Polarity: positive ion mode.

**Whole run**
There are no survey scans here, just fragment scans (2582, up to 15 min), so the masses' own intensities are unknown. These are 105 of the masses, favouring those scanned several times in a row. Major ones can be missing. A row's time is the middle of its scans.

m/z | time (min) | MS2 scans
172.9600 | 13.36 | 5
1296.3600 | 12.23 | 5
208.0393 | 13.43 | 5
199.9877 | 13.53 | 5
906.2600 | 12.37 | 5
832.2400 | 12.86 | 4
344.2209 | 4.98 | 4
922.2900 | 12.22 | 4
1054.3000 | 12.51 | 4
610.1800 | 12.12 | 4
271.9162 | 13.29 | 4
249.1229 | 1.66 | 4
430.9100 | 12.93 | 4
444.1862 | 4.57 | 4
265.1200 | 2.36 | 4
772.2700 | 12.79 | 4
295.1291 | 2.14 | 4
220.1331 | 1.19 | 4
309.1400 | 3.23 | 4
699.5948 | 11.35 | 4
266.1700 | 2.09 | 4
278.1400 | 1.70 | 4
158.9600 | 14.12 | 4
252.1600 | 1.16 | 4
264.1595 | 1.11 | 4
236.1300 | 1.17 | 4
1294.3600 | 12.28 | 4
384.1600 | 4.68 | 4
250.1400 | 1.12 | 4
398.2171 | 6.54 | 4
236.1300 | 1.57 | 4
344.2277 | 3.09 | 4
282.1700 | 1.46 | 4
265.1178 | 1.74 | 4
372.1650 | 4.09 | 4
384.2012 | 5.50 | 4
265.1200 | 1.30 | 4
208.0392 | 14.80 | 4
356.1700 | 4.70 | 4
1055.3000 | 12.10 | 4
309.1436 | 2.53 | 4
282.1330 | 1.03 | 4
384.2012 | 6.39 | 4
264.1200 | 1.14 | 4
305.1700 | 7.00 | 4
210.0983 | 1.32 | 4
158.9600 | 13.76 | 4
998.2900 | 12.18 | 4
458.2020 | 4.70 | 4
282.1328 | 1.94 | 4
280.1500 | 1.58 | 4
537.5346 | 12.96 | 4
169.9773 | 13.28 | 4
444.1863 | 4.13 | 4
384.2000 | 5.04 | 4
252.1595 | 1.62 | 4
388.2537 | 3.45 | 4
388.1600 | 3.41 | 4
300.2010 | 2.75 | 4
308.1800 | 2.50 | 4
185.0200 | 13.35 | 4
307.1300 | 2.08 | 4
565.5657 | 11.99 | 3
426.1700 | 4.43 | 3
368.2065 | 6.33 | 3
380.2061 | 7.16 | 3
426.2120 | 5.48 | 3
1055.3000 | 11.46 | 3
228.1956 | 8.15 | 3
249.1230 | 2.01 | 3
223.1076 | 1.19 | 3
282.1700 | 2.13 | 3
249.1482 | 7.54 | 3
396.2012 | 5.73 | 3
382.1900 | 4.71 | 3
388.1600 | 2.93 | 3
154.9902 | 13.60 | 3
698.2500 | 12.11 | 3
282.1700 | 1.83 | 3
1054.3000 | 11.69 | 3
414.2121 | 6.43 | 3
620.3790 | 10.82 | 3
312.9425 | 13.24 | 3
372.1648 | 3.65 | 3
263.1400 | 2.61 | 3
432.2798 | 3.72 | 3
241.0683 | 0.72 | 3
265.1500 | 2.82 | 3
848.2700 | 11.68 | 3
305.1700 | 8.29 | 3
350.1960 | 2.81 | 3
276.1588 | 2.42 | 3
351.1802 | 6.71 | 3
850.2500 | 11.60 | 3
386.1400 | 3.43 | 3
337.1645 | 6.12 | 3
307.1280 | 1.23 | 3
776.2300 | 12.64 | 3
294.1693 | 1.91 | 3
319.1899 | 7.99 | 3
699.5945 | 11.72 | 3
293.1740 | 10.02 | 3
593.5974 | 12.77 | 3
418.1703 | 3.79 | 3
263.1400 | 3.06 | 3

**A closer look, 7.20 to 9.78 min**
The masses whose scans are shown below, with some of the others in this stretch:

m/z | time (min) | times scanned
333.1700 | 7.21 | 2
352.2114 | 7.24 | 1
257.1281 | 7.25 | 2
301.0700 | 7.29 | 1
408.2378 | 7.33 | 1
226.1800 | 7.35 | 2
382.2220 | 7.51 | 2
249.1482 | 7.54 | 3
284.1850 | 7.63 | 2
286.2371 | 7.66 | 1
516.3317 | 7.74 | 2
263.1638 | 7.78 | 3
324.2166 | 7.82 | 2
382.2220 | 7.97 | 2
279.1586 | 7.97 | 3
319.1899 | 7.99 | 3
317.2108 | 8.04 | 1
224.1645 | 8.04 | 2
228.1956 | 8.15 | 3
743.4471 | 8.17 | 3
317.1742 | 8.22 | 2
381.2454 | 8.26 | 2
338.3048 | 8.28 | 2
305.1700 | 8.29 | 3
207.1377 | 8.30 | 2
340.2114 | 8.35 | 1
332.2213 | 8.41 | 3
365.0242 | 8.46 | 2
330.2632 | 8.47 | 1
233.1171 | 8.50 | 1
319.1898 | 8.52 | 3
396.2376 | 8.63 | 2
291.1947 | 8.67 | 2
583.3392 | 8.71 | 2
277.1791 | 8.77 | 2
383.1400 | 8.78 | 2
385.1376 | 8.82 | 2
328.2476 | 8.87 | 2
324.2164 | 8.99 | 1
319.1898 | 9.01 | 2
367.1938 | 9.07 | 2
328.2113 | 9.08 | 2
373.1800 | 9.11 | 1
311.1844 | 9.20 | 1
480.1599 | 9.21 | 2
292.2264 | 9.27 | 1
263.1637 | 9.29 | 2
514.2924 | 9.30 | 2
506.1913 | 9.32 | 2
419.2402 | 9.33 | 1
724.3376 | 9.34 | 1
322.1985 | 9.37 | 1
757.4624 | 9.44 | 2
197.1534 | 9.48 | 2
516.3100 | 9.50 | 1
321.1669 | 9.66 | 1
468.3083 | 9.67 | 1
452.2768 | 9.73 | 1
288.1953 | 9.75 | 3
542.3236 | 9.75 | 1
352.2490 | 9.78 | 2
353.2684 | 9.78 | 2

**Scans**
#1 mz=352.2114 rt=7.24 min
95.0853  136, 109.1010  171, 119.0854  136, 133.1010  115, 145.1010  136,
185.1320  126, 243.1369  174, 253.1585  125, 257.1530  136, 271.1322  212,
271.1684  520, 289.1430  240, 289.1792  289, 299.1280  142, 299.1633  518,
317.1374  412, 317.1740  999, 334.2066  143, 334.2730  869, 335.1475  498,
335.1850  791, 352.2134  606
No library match. Formula: undetermined. Low-mass fragments fit 145.1010 C11H13+, 133.1010 C10H13+, 119.0854 C9H11+, 109.1010 C8H13+, 95.0853 C7H11+.

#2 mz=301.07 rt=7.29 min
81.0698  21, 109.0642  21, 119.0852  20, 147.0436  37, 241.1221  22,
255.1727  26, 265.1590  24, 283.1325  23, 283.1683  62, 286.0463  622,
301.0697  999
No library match. Formula: undetermined.

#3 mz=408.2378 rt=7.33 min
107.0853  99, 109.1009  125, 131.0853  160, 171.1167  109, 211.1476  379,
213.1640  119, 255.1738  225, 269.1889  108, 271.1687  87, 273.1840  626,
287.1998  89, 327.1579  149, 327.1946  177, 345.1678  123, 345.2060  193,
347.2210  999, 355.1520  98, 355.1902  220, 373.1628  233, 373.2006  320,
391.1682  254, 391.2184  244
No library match. Formula: undetermined. Low-mass fragments fit 171.1167 C13H15+, 131.0853 C10H11+, 109.1009 C8H13+, 107.0853 C8H11+.

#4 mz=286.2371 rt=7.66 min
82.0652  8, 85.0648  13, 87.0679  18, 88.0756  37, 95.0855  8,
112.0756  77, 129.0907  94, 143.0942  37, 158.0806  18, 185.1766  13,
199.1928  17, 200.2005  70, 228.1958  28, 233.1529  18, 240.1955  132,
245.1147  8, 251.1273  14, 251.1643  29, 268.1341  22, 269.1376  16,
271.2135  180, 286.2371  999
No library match. Formula: undetermined. Low-mass fragments fit 158.0806 C7H12NO3+, 129.0907 C7H13O2+, 112.0756 C6H10NO+, 88.0756 C4H10NO+, 85.0648 C5H9O+.

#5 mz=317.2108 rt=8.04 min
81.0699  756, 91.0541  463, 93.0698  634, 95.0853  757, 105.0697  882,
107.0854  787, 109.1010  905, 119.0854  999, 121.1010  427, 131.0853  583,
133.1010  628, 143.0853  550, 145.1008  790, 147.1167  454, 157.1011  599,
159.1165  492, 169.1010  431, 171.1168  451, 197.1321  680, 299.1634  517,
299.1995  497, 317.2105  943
Tentative: 9-hydroxy-1,4a-dimethyl-7-propan-2-yl-2,3,4,9,10,10a-hexahydrophenanthrene-1-carboxylic acid (C20H28O3, [M+H]+), CC(C)c1ccc2c(c1)C(O)CC1C(C)(C(=O)O)CCCC21C, or a close isomer. Belongs to Lipids and lipid-like molecules / Prenol lipids.

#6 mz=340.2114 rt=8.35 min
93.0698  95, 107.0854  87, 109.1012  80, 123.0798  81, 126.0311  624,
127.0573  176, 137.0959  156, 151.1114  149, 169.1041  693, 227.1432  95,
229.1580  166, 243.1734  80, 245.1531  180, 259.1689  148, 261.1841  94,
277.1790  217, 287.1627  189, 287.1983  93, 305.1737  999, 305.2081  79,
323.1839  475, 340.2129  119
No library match. Formula: undetermined. Low-mass fragments fit 151.1114 C10H15O+, 137.0959 C9H13O+, 123.0798 C8H11O+, 107.0854 C8H11+, 93.0698 C7H9+.

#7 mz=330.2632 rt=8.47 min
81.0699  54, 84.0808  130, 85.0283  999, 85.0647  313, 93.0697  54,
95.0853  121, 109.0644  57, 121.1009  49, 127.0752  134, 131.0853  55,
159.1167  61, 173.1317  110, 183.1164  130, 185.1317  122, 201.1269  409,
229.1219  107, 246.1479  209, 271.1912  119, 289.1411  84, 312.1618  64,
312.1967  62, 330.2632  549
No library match. Formula: undetermined. Low-mass fragments fit 127.0752 C7H11O2+, 95.0853 C7H11+, 85.0647 C5H9O+, 85.0283 C4H5O2+, 84.0808 C5H10N+.

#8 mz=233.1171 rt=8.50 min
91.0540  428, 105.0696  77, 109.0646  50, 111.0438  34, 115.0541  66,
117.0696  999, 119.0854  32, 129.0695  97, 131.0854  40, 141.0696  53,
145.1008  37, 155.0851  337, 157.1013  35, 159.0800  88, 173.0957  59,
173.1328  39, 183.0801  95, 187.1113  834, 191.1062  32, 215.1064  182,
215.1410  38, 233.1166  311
Neutral formula C14H16O3 ([M+H]+); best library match Dihydrokavain, SMILES COC1=CC(=O)OC(CCc2ccccc2)C1.

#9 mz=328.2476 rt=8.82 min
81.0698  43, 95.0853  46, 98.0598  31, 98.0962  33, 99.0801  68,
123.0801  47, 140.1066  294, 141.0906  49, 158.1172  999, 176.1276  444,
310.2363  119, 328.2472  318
Level 3: C18H33NO4 | [M+H]+ | CC(C)CC1NC(=O)CCCCCCCC(C)OC(=O)CC1O or isomer

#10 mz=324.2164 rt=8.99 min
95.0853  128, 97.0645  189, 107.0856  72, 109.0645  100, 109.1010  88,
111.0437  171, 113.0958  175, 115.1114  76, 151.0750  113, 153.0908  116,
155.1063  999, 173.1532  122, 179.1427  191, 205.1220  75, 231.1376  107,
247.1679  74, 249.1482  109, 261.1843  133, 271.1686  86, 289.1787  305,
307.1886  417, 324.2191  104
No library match. Formula: undetermined. Low-mass fragments fit 155.1063 C9H15O2+, 113.0958 C7H13O+, 111.0437 C6H7O2+, 97.0645 C6H9O+, 95.0853 C7H11+.

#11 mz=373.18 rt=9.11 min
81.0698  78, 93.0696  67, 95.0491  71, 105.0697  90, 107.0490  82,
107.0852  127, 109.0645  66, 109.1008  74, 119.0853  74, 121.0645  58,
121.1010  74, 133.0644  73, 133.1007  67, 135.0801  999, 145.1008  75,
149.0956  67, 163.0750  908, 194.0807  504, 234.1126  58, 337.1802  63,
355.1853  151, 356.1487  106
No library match. Formula: undetermined. Low-mass fragments fit 135.0801 C9H11O+, 107.0852 C8H11+, 107.0490 C7H7O+, 105.0697 C8H9+, 81.0698 C6H9+.

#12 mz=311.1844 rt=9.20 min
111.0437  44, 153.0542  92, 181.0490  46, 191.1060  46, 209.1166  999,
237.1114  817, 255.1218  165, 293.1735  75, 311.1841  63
Putatively pranolium (C18H26NO2, [M+Na]+): CC(C)[N+](C)(C)CC(O)COc1cccc2ccccc12 Stereochemistry is not determined.

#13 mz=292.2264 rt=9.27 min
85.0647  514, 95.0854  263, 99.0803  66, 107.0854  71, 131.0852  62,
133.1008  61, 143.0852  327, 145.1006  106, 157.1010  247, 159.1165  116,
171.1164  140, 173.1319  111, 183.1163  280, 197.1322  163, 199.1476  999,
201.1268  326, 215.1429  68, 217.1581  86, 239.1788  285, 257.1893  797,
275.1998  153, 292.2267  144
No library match. Formula: undetermined. Low-mass fragments fit 173.1319 C13H17+, 159.1165 C12H15+, 145.1006 C11H13+, 95.0854 C7H11+, 85.0647 C5H9O+.

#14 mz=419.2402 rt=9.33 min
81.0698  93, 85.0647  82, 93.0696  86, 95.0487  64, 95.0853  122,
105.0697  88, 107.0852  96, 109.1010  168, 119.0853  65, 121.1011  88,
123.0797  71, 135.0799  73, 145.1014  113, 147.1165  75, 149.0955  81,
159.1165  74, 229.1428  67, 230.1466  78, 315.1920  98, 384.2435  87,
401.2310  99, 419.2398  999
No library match. Formula: undetermined. Low-mass fragments fit 145.1014 C11H13+, 109.1010 C8H13+, 107.0852 C8H11+, 95.0853 C7H11+, 81.0698 C6H9+.

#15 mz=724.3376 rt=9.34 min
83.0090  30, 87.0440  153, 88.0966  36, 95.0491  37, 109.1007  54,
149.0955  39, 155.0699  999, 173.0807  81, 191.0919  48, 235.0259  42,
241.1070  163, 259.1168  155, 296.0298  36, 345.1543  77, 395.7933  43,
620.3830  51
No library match. Formula: undetermined. Low-mass fragments fit 173.0807 C8H13O4+, 155.0699 C8H11O3+, 109.1007 C8H13+, 87.0440 C4H7O2+.

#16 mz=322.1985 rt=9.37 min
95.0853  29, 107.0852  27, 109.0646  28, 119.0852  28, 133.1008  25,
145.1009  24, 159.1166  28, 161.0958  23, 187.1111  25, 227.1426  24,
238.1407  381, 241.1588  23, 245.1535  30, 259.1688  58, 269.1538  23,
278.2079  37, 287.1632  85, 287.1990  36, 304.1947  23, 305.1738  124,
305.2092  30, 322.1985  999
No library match. Formula: undetermined. Low-mass fragments fit 119.0852 C9H11+, 109.0646 C7H9O+, 107.0852 C8H11+, 95.0853 C7H11+.

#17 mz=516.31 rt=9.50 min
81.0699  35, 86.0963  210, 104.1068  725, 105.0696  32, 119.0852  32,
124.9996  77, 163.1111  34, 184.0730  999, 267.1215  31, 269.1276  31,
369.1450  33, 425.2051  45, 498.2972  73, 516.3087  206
Lipid: LPC 18:4 (C26H46NO7P, [M+H]+).

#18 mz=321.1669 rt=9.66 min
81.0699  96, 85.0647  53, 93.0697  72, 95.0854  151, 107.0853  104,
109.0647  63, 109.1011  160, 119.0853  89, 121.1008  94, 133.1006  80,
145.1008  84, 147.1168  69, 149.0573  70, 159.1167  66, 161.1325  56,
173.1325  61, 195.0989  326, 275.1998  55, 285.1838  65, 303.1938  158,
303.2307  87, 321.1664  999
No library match. Formula: undetermined. Low-mass fragments fit 121.1008 C9H13+, 109.1011 C8H13+, 107.0853 C8H11+, 95.0854 C7H11+, 81.0699 C6H9+.

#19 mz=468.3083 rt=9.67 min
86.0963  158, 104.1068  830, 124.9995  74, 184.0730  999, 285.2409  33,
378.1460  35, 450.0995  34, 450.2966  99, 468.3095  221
lysophosphatidylcholine; LPC 14:0; C22H46NO7P; [M+H]+.

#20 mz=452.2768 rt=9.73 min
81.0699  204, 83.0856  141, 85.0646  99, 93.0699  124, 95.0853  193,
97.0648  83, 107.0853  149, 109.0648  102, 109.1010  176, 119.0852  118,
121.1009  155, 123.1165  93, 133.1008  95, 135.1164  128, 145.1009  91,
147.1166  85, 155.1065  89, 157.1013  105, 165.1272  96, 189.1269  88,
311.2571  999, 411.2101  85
lysophosphatidylethanolamine; LPE 16:1; C21H42NO7P; [M+H]+. Double-bond position and branching are not determined.

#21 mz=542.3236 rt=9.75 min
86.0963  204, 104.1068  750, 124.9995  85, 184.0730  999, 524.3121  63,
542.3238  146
[M+H]+ of LPC 20:5, C28H48NO7P (rule-based lipid annotation).

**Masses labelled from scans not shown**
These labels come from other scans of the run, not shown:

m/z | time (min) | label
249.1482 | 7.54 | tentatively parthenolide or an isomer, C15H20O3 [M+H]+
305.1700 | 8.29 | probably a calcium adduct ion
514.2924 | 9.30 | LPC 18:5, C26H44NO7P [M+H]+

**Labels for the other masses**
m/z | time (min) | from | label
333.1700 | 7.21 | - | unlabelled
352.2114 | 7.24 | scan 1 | unlabelled
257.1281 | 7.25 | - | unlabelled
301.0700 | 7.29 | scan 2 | unlabelled
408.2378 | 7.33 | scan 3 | unlabelled
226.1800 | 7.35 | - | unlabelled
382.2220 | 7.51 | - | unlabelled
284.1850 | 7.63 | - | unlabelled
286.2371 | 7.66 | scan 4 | unlabelled
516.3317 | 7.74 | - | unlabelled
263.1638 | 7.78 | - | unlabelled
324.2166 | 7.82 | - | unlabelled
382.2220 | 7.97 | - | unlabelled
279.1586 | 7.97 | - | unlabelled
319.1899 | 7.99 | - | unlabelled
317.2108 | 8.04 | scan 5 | tentatively 9-hydroxy-1,4a-dimethyl-7-propan-2-yl-2,3,4,9,10,10a-hexahydrophenanthrene-1-carboxylic acid or an isomer, C20H28O3 [M+H]+
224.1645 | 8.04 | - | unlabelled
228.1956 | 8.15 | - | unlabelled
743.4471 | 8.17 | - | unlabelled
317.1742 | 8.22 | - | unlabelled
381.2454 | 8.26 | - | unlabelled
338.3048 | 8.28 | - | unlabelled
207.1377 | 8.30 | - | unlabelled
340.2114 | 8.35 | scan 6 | unlabelled
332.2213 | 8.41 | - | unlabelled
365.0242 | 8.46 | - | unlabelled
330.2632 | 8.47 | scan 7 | unlabelled
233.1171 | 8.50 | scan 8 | putatively Dihydrokavain, C14H16O3 [M+H]+
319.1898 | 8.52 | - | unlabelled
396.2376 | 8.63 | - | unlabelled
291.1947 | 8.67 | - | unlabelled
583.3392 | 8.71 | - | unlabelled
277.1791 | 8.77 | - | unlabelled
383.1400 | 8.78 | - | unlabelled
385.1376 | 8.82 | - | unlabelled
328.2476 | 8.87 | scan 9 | tentatively CC(C)CC1NC(=O)CCCCCCCC(C)OC(=O)CC1O or an isomer, C18H33NO4 [M+H]+
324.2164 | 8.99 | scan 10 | unlabelled
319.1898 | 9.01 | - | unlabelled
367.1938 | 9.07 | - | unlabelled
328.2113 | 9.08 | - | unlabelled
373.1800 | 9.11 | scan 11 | unlabelled
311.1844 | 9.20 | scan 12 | putatively pranolium, C18H26NO2 [M+Na]+
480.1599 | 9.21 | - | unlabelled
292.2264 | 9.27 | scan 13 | unlabelled
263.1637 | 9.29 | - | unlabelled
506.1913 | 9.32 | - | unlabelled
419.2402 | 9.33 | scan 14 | unlabelled
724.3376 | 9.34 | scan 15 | unlabelled
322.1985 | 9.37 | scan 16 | unlabelled
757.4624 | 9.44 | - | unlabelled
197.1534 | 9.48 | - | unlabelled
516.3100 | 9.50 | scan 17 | LPC 18:4, C26H46NO7P [M+H]+
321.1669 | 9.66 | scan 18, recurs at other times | unlabelled (perhaps background, or a peak's tail)
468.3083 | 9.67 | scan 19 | LPC 14:0, C22H46NO7P [M+H]+
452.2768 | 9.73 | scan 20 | LPE 16:1, C21H42NO7P [M+H]+
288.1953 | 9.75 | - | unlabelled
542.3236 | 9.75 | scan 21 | LPC 20:5, C28H48NO7P [M+H]+
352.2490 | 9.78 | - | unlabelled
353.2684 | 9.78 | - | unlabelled